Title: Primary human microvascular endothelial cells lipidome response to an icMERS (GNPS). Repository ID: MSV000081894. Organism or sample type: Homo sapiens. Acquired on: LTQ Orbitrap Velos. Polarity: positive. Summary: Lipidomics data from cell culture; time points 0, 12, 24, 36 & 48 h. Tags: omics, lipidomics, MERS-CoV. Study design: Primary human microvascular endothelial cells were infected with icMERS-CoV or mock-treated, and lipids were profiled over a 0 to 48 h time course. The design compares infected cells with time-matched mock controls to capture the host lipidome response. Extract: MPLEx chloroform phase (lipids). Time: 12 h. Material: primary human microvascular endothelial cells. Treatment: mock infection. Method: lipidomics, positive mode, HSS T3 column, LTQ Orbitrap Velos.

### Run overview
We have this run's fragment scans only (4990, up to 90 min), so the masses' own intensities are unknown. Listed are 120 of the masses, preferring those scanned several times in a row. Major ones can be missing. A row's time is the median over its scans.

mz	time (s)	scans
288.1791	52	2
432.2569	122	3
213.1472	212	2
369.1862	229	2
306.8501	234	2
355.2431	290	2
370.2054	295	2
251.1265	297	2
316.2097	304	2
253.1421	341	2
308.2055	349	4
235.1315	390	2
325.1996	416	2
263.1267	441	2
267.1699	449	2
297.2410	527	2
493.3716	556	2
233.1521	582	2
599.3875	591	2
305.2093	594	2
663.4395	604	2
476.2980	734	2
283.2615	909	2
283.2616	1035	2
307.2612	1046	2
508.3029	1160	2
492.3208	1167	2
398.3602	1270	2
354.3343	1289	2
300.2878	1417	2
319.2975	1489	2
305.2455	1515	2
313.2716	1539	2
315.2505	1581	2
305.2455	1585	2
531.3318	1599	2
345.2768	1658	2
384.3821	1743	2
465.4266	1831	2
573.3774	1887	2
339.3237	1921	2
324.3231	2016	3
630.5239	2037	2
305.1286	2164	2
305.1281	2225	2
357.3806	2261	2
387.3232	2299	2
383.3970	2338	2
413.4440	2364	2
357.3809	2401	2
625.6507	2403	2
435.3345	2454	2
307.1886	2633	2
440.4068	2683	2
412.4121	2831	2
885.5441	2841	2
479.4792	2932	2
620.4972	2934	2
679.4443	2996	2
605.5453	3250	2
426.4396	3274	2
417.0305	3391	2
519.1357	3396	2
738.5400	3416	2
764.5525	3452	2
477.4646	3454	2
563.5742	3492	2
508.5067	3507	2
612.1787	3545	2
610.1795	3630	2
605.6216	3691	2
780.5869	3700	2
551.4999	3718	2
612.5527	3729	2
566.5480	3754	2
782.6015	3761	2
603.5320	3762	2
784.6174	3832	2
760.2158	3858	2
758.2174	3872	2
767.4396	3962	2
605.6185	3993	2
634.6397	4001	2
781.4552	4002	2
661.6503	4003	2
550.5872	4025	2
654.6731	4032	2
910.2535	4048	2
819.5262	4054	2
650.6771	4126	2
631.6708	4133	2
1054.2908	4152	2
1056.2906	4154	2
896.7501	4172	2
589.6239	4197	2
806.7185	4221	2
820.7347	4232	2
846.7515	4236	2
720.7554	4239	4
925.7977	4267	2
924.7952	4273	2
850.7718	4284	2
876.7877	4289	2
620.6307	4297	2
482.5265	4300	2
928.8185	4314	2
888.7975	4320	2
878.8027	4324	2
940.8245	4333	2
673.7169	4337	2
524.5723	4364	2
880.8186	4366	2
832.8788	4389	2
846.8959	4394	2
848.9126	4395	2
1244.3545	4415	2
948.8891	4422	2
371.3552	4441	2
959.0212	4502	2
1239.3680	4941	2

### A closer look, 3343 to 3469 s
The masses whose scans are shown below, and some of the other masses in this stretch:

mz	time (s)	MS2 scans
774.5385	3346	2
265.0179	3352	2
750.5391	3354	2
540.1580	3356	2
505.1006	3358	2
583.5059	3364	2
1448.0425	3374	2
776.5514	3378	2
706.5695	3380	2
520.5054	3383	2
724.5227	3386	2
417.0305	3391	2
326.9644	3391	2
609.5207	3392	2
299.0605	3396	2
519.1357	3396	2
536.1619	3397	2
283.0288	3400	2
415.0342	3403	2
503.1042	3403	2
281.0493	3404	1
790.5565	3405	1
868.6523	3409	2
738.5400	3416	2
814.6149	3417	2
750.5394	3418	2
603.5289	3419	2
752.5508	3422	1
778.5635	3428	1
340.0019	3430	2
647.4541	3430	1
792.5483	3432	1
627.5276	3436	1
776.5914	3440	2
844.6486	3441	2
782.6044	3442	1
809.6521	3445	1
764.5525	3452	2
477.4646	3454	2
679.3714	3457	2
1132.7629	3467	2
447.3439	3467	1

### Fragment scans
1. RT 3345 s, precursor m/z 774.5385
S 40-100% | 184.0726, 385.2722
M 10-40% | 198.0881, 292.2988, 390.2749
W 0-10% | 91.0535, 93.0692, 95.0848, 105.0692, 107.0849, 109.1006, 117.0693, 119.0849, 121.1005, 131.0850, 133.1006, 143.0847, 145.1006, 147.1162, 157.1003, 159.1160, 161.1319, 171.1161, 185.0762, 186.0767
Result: Ion formula C45H77NO7P+; adduct and structure open. Confidence 1.00.
Peak assignments: 91.0535: C7H7+; 93.0692: C7H9+; 95.0848: C7H11+; 105.0692: C8H9+; 107.0849: C8H11+; 117.0693: C9H9+; 119.0849: C9H11+; 121.1005: C9H13+; 131.0850: C10H11+; 133.1006: C10H13+; 145.1006: C11H13+; 184.0726: C5H15NO4P+; 198.0881: C6H17NO4P+; 292.2988: C20H38N+; 385.2722: C25H37O3+; 390.2749: C20H41NO4P+

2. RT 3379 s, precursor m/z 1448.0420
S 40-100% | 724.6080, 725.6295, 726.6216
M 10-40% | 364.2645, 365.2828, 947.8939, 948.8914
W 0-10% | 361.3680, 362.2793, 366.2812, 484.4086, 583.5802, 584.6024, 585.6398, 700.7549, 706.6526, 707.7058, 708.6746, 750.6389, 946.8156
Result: Tentative composition C82H149N2O14P2+. This ion alone may not settle the call. Much of the strong signal is not assigned to this ion.

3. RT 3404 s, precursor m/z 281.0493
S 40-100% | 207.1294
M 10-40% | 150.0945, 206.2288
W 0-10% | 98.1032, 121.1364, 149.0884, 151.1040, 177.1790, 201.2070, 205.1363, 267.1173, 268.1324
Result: Tentative composition C13H14ClN2OS+. A better scan would help confirm this.

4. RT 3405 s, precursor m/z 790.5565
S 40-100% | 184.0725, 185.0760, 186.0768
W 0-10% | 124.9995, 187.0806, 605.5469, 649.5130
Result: Ion C42H81NO10P+, likely [M+H]+ of C42H80NO10P; structure open. Confidence 0.78. Class: Glycerophospholipids. A better scan would help confirm this.
Peak assignments: 184.0725: C5H15NO4P+; 649.5130: C36H74O7P+ loss of C6H7NO3

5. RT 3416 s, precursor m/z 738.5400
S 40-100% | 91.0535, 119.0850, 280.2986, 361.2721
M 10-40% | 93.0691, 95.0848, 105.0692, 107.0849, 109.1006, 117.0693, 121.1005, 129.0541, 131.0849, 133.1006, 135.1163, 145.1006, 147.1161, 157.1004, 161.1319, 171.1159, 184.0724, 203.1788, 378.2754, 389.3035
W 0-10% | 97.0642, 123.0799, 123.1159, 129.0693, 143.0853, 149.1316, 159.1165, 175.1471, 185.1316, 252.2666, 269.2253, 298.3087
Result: Ion formula C42H77NO7P+; adduct and structure open. Confidence 1.00. Class: Glycerophospholipids.
Peak assignments: 91.0535: C7H7+; 93.0691: C7H9+; 95.0848: C7H11+; 97.0642: C6H9O+; 105.0692: C8H9+; 107.0849: C8H11+; 109.1006: C8H13+; 117.0693: C9H9+; 119.0850: C9H11+; 121.1005: C9H13+; 123.0799: C8H11O+; 123.1159: C9H15+; 129.0541: C6H9O3+; 129.0693: C10H9+; 131.0849: C10H11+; 133.1006: C10H13+; 135.1163: C10H15+; 143.0853: C11H11+; 145.1006: C11H13+; 147.1161: C11H15+; 149.1316: C11H17+; 157.1004: C12H13+; 159.1165: C12H15+; 161.1319: C12H17+; 171.1159: C13H15+; 175.1471: C13H19+; 184.0724: C5H15NO4P+; 185.1316: C14H17+; 203.1788: C15H23+; 252.2666: C17H34N+; 269.2253: C20H29+; 280.2986: C19H38N+; 298.3087: C19H40NO+; 361.2721: C23H37O3+; 378.2754: C19H41NO4P+; 389.3035: C25H41O3+

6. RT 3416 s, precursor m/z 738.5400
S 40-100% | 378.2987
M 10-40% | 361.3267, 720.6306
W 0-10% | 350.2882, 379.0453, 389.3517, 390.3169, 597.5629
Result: Ion formula C42H77NO7P+; adduct and structure open. A better scan would help confirm this. Confidence 0.98.
Peak assignments: 378.2987: C23H40NO3+

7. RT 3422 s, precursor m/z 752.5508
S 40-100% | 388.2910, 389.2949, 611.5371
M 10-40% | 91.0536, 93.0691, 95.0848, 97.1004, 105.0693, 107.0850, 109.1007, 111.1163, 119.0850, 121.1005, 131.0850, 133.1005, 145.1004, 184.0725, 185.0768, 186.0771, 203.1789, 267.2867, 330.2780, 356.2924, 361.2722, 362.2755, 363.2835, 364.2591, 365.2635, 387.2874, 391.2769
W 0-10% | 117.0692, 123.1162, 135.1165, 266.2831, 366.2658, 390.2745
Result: Low-mass fragments fit 145.1004 C11H13+, 135.1165 C10H15+, 133.1005 C10H13+, 131.0850 C10H11+, 123.1162 C9H15+, 121.1005 C9H13+, 119.0850 C9H11+, 117.0692 C9H9+, 111.1163 C8H15+, 109.1007 C8H13+, 107.0850 C8H11+, 105.0693 C8H9+, 97.1004 C7H13+, 95.0848 C7H11+, 93.0691 C7H9+, 91.0536 C7H7+.

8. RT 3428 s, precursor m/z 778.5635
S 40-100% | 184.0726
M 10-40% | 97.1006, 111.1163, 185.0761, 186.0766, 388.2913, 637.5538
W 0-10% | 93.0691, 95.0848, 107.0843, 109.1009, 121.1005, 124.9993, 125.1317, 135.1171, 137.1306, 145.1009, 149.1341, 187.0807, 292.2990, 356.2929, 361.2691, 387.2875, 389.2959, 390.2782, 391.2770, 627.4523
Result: Low-mass fragments fit 111.1163 C8H15+, 109.1009 C8H13+, 97.1006 C7H13+, 95.0848 C7H11+.

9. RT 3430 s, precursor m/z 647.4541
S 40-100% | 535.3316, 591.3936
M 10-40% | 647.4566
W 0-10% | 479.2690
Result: Likely Irgafos 168, CC(C)(C)c1ccc(OP(Oc2ccc(C(C)(C)C)cc2C(C)(C)C)Oc2ccc(C(C)(C)C)cc2C(C)(C)C)c(C(C)(C)C)c1 (C42H63O3P, [M+H]+). Confidence 0.83. Class: Benzene and substituted derivatives.
Peak assignments: 479.2690: C30H40O3P+ loss of C12H24; 535.3316: C34H48O3P+ loss of C8H16; 591.3936: C38H56O3P+ loss of C4H8; 647.4566: C42H64O3P+ precursor
Chance of each structure for C42H63O3P [M+H]+: Irgafos 168, CC(C)(C)c1ccc(OP(Oc2ccc(C(C)(C)C)cc2C(C)(C)C)Oc2ccc(C(C)(C)C)cc2C(C)(C)C)c(C(C)(C)C)c1 (0.83); not listed (0.17)

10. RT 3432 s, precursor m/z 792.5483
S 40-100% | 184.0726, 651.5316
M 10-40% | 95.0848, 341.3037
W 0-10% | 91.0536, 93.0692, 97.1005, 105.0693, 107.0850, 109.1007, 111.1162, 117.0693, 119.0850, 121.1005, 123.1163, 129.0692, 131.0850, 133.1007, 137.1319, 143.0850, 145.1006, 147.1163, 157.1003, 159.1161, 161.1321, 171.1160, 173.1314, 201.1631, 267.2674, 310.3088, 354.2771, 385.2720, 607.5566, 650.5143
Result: Ion formula C45H79NO8P+; adduct and structure open. Confidence 1.00. Class: Glycerophospholipids.
Peak assignments: 91.0536: C7H7+; 93.0692: C7H9+; 95.0848: C7H11+; 97.1005: C7H13+; 105.0693: C8H9+; 107.0850: C8H11+; 109.1007: C8H13+; 117.0693: C9H9+; 119.0850: C9H11+; 131.0850: C10H11+; 133.1007: C10H13+; 145.1006: C11H13+; 159.1161: C12H15+; 184.0726: C5H15NO4P+; 267.2674: C18H35O+; 341.3037: C21H41O3+; 354.2771: C24H36NO+; 651.5316: C43H71O4+ loss of C2H8NO4P

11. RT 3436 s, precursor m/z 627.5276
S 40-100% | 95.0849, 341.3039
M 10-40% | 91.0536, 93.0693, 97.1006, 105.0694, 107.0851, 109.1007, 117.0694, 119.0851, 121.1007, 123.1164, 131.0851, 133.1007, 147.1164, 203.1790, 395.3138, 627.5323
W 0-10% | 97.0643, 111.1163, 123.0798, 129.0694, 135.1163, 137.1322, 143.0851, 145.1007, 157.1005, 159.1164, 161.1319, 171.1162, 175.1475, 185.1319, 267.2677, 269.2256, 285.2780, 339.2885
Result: Ion C41H71O4+, likely [M+H-H2O]+ of C41H72O5; structure open. Confidence 0.95. Class: Glycerolipids.
Peak assignments: 91.0536: C7H7+; 93.0693: C7H9+; 95.0849: C7H11+; 97.0643: C6H9O+; 97.1006: C7H13+; 105.0694: C8H9+; 107.0851: C8H11+; 109.1007: C8H13+; 111.1163: C8H15+; 117.0694: C9H9+; 119.0851: C9H11+; 121.1007: C9H13+; 123.1164: C9H15+; 129.0694: C10H9+; 131.0851: C10H11+; 133.1007: C10H13+; 135.1163: C10H15+; 137.1322: C10H17+; 143.0851: C11H11+; 145.1007: C11H13+; 147.1164: C11H15+; 157.1005: C12H13+; 159.1164: C12H15+; 161.1319: C12H17+; 171.1162: C13H15+; 175.1475: C13H19+; 185.1319: C14H17+; 203.1790: C15H23+; 267.2677: C18H35O+; 269.2256: C20H29+; 339.2885: C21H39O3+; 341.3039: C21H41O3+; 395.3138: C24H43O4+; 627.5323: C41H71O4+ precursor

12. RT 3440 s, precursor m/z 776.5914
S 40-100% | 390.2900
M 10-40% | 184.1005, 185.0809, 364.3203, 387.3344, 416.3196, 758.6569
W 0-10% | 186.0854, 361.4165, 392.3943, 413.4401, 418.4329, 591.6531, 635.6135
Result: Probably LPC 38:5, C46H84NO7P, as [M+H-H2O]+. A better scan would help confirm this. Confidence 0.71.
Peak assignments: 364.3203: C23H42NO2+

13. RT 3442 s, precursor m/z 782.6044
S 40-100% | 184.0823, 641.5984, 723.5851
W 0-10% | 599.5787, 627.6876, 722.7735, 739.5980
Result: Tentative composition C45H85NO7P+. A better scan would help confirm this.

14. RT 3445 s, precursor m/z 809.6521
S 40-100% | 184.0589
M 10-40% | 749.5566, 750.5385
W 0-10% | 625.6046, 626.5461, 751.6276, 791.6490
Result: Tentative composition C47H90N2O6P+. A better scan would help confirm this.

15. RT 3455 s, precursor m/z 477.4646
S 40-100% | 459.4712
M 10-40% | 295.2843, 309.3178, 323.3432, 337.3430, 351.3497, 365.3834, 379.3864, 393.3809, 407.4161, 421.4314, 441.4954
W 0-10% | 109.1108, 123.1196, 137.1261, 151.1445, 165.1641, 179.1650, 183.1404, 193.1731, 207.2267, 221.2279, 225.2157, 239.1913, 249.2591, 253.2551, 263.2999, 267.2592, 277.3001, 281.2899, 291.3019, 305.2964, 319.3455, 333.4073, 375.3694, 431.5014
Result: Ion formula C32H61O2+; adduct and structure open. A better scan would help confirm this. Much of the strong signal is not assigned to this ion.

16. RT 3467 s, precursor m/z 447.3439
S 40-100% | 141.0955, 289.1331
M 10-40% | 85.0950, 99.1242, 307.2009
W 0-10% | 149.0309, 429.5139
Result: Ion C28H47O4+, likely [M+H]+ of C28H46O4; structure open. Much of the strong signal is not assigned to this ion.

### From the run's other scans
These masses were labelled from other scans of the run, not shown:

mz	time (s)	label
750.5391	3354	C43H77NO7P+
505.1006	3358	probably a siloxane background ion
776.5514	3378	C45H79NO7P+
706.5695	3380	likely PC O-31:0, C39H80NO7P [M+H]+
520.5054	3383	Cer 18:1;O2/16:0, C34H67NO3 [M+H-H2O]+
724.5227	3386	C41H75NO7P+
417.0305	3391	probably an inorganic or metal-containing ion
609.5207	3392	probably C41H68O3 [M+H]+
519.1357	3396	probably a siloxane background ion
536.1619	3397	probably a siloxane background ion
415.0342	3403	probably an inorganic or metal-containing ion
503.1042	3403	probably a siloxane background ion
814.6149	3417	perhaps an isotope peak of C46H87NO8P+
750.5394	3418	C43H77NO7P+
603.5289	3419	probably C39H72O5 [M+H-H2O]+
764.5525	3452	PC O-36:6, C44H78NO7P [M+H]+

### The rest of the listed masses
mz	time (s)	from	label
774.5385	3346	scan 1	C45H77NO7P+
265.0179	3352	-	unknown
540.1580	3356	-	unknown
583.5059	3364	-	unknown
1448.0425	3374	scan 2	tentatively C82H149N2O14P2+ (the spectrum may be mixed)
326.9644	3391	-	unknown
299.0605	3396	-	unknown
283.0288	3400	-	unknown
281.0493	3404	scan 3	tentatively C13H14ClN2OS+
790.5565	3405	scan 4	probably C42H80NO10P [M+H]+
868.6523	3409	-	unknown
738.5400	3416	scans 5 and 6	C42H77NO7P+
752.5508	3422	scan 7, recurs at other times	unknown (perhaps background, or a peak's tail)
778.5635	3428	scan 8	unknown
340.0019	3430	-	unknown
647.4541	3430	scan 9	likely Irgafos 168, C42H63O3P [M+H]+, usually a lab contaminant
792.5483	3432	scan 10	C45H79NO8P+
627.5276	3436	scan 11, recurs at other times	probably C41H72O5 [M+H-H2O]+ (perhaps background, or a peak's tail)
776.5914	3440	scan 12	likely LPC 38:5, C46H84NO7P [M+H-H2O]+
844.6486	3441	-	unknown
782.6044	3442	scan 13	tentatively C45H85NO7P+
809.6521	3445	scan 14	tentatively C47H90N2O6P+
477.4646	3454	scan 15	probably C32H61O2+ (the spectrum may be mixed)
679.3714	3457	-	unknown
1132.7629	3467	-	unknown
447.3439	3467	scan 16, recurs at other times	probably C28H46O4 [M+H]+ (the spectrum may be mixed) (perhaps background, or a peak's tail)